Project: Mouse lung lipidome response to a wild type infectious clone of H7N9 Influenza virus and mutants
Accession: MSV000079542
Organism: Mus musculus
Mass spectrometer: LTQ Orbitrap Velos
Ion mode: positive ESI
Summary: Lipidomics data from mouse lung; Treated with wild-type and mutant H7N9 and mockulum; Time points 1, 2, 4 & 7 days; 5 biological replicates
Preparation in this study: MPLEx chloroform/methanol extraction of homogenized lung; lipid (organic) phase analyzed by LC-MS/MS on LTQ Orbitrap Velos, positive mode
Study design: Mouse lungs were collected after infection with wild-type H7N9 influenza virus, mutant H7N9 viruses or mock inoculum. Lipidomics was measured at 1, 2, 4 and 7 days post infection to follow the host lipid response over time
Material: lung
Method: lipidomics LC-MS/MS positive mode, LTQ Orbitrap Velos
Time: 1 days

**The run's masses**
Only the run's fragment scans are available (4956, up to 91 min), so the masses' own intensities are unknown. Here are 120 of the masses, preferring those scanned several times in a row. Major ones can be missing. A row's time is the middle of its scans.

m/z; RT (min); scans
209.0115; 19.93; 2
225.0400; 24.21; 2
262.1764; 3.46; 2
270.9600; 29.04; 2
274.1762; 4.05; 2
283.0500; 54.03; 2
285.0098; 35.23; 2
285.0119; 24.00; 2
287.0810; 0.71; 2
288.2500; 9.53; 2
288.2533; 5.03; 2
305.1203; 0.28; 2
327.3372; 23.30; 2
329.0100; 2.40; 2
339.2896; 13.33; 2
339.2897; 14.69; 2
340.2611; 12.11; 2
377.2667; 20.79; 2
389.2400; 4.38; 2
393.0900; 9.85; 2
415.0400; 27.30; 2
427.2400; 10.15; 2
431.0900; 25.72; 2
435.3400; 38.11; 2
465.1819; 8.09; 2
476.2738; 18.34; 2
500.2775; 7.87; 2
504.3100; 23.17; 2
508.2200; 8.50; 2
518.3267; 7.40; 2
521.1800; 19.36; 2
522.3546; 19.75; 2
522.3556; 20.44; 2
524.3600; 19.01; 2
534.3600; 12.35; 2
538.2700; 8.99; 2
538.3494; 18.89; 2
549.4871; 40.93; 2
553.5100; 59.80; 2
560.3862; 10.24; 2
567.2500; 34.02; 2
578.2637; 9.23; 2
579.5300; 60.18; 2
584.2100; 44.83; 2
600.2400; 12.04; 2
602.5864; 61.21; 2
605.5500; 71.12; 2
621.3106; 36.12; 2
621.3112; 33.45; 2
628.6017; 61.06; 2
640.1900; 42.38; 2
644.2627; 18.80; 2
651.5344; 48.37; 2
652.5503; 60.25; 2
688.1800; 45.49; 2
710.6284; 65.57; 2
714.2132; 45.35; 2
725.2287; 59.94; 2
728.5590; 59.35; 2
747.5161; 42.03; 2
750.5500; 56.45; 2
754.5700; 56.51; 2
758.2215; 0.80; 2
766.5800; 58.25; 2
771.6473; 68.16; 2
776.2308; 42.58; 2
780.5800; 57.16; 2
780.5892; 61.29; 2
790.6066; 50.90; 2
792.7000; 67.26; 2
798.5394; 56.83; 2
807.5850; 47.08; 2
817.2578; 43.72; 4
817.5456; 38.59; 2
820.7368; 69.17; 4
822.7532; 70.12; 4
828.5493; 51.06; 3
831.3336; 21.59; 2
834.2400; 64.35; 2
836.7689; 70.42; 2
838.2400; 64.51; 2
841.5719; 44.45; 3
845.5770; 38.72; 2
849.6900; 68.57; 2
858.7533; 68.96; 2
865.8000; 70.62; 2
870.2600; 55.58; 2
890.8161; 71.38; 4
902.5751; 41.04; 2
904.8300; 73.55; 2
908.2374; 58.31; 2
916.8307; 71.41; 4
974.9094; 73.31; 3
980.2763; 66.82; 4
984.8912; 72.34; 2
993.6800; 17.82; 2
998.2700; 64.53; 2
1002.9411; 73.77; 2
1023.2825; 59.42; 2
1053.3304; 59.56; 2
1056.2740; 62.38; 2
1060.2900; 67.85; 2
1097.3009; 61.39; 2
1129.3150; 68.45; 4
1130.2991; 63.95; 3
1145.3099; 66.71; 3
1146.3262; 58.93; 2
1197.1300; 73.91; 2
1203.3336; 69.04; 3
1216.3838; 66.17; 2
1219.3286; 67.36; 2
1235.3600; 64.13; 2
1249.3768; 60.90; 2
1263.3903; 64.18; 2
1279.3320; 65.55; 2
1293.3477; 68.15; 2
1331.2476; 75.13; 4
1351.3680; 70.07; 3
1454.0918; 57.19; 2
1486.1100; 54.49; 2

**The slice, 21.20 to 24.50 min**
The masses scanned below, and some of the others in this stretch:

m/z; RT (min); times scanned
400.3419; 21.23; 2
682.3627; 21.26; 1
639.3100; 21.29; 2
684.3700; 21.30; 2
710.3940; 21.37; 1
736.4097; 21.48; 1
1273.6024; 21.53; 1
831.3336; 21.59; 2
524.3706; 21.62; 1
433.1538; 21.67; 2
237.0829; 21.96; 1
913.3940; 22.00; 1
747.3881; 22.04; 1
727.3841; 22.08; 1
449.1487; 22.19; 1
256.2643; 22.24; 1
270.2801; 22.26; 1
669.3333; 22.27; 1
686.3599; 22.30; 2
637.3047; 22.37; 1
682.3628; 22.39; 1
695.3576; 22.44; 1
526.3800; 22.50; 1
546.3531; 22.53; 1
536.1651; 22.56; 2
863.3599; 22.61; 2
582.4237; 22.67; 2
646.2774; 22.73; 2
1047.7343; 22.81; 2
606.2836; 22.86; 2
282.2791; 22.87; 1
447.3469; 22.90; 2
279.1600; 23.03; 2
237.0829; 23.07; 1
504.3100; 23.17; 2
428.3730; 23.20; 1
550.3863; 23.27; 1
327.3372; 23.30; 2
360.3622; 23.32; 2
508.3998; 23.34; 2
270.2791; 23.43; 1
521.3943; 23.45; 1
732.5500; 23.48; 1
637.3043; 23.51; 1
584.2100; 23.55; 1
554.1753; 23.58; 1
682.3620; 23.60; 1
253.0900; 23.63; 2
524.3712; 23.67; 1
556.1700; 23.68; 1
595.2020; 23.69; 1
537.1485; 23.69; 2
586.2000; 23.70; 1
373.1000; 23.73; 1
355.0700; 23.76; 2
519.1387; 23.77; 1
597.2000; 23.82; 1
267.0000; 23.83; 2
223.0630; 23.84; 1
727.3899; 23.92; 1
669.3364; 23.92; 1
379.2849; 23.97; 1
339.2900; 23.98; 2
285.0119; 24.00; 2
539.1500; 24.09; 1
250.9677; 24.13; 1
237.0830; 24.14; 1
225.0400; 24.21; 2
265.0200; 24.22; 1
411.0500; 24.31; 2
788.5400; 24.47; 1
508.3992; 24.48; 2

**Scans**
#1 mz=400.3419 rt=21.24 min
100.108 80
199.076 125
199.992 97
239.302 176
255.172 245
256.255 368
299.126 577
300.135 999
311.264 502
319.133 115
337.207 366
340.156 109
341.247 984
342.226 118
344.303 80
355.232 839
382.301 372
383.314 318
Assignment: Best ion formula, uncertain: C23H46NO4+. Some main peaks are unassigned, so the spectrum may be mixed.

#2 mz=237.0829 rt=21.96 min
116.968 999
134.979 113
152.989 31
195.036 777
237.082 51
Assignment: Reads as inorganic or metal-containing ion. (p = 0.93)

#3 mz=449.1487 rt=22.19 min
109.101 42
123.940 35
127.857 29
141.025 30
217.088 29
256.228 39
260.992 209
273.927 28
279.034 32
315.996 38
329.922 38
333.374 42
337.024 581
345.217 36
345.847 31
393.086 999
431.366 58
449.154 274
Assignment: Best ion formula, uncertain: C19H31O8P2+. A better scan would help confirm this. (p = 0.69).
Fragment ions: 109.101 C8H13+; 260.992 C5H11O8P2+; 337.024 C11H15O8P2+; 393.086 C15H23O8P2+; 449.154 C19H31O8P2+ (precursor)
Candidates for C19H30O8P2 [M+H]+, with the chance of each: 0.32 CC(C)(C)c1ccc(OP2(=O)OCC3(COP(=O)(O)OC3)CO2)c(C(C)(C)C)c1; 0.68 something else

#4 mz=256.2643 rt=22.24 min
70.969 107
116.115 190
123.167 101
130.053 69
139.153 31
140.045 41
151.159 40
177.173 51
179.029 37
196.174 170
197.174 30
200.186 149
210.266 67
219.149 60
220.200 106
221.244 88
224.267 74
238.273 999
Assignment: Best ion formula, uncertain: C16H34NO+. A better scan would help confirm this. Some main peaks are unassigned, so the spectrum may be mixed.

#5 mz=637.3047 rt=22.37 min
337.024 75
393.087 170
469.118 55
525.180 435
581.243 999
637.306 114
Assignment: [M+H]+ of C33H50O8P2; best candidate, uncertain: CC(C)(C)c1ccc(OP2(=O)OCC3(CO2)COP(=O)(Oc2ccc(C(C)(C)C)cc2C(C)(C)C)OC3)c(C(C)(C)C)c1. A better scan would help confirm this. (p = 0.60).
Fragment ions: 337.024 C11H15O8P2+; 393.087 C15H23O8P2+; 469.118 C21H27O8P2+; 525.180 C25H35O8P2+; 581.243 C29H43O8P2+; 637.306 C33H51O8P2+ (precursor)
Candidates for C33H50O8P2 [M+H]+, with the chance of each: 0.60 CC(C)(C)c1ccc(OP2(=O)OCC3(CO2)COP(=O)(Oc2ccc(C(C)(C)C)cc2C(C)(C)C)OC3)c(C(C)(C)C)c1; 0.40 something else

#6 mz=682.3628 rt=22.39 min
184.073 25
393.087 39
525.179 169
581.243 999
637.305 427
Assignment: Mass differences fit C2H7N to 637.305. Formula candidates: C31H56NO15+, score 0.74. Assuming C31H56NO15+: peaks explained: 637.305 C29H49O15+, 581.243 C25H41O15+, 525.179 C21H33O15+. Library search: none.

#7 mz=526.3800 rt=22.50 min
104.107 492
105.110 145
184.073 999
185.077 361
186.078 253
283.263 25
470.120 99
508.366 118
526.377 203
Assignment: Best ion formula, uncertain: C26H55NO7P+. What was isolated is the M+2 isotope of that ion. (p = 0.79)

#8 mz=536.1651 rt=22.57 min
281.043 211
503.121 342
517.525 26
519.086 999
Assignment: Reads as siloxane background ion. A better scan would help confirm this. (p = 0.93)

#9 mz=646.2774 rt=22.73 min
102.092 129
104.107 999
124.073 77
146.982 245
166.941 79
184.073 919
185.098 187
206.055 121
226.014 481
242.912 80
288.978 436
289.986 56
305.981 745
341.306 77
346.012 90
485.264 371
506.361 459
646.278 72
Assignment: Low-mass fragments fit 104.107 C5H14NO+, 102.092 C5H12NO+. Commonly read as 104.107 (choline), though other structures fit. Formula: undetermined. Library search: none.

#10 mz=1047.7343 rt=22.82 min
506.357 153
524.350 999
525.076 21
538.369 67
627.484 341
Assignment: Composition C52H109N2O14P2+; not identified further. A better scan would help confirm this. Some main peaks are unassigned, so the spectrum may be mixed.

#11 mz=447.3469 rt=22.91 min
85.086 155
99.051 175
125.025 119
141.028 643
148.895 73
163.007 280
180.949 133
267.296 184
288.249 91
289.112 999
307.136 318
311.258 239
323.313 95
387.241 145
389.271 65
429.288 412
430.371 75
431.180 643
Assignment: Best ion formula, uncertain: C28H47O4+. A better scan would help confirm this. Some main peaks are unassigned, so the spectrum may be mixed.

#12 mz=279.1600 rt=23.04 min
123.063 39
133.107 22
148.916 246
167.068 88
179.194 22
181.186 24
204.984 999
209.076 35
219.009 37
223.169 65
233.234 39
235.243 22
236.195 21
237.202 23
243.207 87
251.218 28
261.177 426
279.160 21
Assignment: Composition C16H23O4+; not identified further. A better scan would help confirm this. Some main peaks are unassigned, so the spectrum may be mixed.

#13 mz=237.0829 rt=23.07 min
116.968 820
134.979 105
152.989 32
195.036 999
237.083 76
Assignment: Reads as inorganic or metal-containing ion. (p = 0.93)

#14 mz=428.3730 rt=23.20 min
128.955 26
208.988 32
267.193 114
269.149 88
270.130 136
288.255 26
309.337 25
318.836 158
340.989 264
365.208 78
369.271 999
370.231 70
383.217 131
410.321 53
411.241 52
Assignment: Best ion formula, uncertain: C25H50NO4+. Some main peaks are unassigned, so the spectrum may be mixed.

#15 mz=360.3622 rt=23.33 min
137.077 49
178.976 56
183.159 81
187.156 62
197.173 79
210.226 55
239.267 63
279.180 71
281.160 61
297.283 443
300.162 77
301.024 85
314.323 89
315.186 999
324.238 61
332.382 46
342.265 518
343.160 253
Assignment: Composition C25H46N+; not identified further. A better scan would help confirm this.

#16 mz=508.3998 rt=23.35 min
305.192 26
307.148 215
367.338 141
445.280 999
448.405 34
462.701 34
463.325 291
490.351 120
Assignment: Best ion formula, uncertain: C30H54NO5+. A better scan would help confirm this. Some main peaks are unassigned, so the spectrum may be mixed.

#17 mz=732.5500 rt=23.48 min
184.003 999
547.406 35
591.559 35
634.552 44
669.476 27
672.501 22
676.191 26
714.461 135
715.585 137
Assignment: Formula candidates: C40H79NO8P+, score 0.14. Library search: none.

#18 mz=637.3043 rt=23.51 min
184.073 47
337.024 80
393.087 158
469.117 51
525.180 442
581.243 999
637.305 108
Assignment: Mass differences fit C4H8 to 581.243. Formula candidates: C27H50NaO15+, score 0.16. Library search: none.

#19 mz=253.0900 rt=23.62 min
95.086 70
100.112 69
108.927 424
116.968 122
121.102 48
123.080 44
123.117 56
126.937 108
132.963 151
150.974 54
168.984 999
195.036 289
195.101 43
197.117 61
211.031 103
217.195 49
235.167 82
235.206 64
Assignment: Low-mass fragments fit 123.117 C9H15+, 95.086 C7H11+. Formula: undetermined. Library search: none.

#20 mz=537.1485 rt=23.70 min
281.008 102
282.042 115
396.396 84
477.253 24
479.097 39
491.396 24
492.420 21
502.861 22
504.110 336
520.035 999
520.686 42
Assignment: Reads as siloxane background ion. A better scan would help confirm this. (p = 0.93)

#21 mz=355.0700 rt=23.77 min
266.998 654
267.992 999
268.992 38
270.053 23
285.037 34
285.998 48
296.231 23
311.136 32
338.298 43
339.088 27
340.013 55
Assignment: Reads as siloxane background ion. A better scan would help confirm this. (p = 0.93)

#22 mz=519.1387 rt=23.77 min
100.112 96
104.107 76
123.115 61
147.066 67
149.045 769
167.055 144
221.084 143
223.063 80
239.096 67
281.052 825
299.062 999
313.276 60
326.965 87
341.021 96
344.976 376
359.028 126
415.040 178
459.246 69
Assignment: Low-mass fragments fit 104.107 C5H14NO+, 100.112 C6H14N+. Formula: undetermined. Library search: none.

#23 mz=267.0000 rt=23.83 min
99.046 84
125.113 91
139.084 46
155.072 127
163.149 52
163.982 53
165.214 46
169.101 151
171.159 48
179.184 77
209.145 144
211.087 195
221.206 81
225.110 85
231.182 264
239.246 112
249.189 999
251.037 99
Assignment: Reads as inorganic or metal-containing ion. A better scan would help confirm this. (p = 0.78)

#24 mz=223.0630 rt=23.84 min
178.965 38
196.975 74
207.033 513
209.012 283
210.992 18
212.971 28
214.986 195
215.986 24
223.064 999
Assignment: Reads as siloxane background ion. (p = 0.95)

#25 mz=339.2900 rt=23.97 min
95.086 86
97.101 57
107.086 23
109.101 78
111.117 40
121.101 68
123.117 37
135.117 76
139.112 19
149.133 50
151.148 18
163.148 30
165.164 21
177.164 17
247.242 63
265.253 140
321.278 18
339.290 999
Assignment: MG 18:1, C21H40O4, [M+H-H2O]+ (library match). Compound class: monoacylglycerol.
Fragment ions: 95.086 C7H11+; 97.101 C7H13+; 107.086 C8H11+; 109.101 C8H13+; 111.117 C8H15+; 121.101 C9H13+; 123.117 C9H15+; 135.117 C10H15+; 139.112 C9H15O+; 149.133 C11H17+; 151.148 C11H19+; 163.148 C12H19+; 165.164 C12H21+; 177.164 C13H21+; 247.242 C18H31+; 265.253 C18H33O+; 339.290 C21H39O3+ (precursor)

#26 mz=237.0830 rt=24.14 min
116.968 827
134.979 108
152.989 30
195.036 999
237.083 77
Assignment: Reads as inorganic or metal-containing ion. (p = 0.93)

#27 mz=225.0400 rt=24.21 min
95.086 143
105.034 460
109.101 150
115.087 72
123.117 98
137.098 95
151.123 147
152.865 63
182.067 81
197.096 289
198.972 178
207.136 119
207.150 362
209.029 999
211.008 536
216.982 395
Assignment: Formula: undetermined. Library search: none.

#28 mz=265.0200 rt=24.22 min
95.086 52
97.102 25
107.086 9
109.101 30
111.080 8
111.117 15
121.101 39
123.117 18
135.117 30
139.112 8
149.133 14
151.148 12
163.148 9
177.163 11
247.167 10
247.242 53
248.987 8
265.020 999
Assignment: Formula: undetermined. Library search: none.

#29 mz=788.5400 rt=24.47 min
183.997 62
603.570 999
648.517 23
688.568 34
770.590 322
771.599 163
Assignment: Best ion formula, uncertain: C42H79NO10P+. (p = 0.68).
Fragment ions: 603.570 C40H75O3+

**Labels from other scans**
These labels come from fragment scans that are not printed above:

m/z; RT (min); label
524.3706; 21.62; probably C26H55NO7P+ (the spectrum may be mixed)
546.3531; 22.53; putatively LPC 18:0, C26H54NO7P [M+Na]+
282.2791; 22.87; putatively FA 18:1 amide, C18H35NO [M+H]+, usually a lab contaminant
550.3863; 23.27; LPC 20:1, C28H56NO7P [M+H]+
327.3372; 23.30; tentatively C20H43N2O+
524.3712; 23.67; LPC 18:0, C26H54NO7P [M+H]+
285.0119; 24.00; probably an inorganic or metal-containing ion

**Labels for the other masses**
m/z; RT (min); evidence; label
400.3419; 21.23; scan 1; tentatively C23H46NO4+ (the spectrum may be mixed)
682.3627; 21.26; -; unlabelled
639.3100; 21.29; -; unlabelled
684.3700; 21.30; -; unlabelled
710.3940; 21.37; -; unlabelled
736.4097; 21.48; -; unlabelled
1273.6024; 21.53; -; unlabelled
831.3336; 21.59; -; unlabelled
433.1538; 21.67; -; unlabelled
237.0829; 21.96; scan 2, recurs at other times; probably an inorganic or metal-containing ion (perhaps background, or a peak's tail)
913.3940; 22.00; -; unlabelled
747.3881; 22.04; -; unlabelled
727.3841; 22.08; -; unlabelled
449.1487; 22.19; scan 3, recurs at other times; tentatively C19H31O8P2+ (perhaps background, or a peak's tail)
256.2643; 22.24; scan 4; tentatively C16H34NO+ (the spectrum may be mixed)
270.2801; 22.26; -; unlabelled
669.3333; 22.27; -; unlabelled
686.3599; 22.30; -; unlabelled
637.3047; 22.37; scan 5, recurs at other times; tentatively CC(C)(C)c1ccc(OP2(=O)OCC3(CO2)COP(=O)(Oc2ccc(C(C)(C)C)cc2C(C)(C)C)OC3)c(C(C)(C)C)c1, C33H50O8P2 [M+H]+, usually a lab contaminant (perhaps background, or a peak's tail)
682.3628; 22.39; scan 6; unlabelled
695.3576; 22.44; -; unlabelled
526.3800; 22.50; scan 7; perhaps an isotope peak of C26H55NO7P+
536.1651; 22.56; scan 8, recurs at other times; probably a siloxane background ion (perhaps background, or a peak's tail)
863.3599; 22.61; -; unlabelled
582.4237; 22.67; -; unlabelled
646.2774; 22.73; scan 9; unlabelled
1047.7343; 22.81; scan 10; probably C52H109N2O14P2+ (the spectrum may be mixed)
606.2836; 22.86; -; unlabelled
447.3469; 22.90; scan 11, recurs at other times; tentatively C28H47O4+ (the spectrum may be mixed) (perhaps background, or a peak's tail)
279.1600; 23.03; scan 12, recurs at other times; probably C16H23O4+ (the spectrum may be mixed) (perhaps background, or a peak's tail)
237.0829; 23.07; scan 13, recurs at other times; probably an inorganic or metal-containing ion (perhaps background, or a peak's tail)
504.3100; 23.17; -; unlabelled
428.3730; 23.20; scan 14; tentatively C25H50NO4+ (the spectrum may be mixed)
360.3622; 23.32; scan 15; probably C25H46N+
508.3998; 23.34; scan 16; tentatively C30H54NO5+ (the spectrum may be mixed)
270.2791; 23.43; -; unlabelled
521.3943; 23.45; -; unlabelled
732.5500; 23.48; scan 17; unlabelled
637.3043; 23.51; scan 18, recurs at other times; unlabelled (perhaps background, or a peak's tail)
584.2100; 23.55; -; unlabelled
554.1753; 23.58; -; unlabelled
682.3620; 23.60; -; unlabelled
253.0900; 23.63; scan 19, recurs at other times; unlabelled (perhaps background, or a peak's tail)
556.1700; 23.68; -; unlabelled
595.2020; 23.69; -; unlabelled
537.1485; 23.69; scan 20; probably a siloxane background ion
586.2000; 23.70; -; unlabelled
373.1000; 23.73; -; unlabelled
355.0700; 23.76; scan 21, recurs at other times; probably a siloxane background ion (perhaps background, or a peak's tail)
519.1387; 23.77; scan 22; unlabelled
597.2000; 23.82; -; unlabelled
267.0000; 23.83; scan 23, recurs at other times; probably an inorganic or metal-containing ion (perhaps background, or a peak's tail)
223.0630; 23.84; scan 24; probably a siloxane background ion
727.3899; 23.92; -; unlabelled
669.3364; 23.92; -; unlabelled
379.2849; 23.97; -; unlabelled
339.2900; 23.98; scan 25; putatively MG 18:1, C21H40O4 [M+H-H2O]+
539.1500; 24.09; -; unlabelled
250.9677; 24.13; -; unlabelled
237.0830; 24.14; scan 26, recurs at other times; probably an inorganic or metal-containing ion (perhaps background, or a peak's tail)
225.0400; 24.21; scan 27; unlabelled
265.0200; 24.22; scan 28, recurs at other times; unlabelled (perhaps background, or a peak's tail)
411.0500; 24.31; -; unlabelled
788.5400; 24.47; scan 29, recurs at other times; tentatively C42H79NO10P+ (perhaps background, or a peak's tail)
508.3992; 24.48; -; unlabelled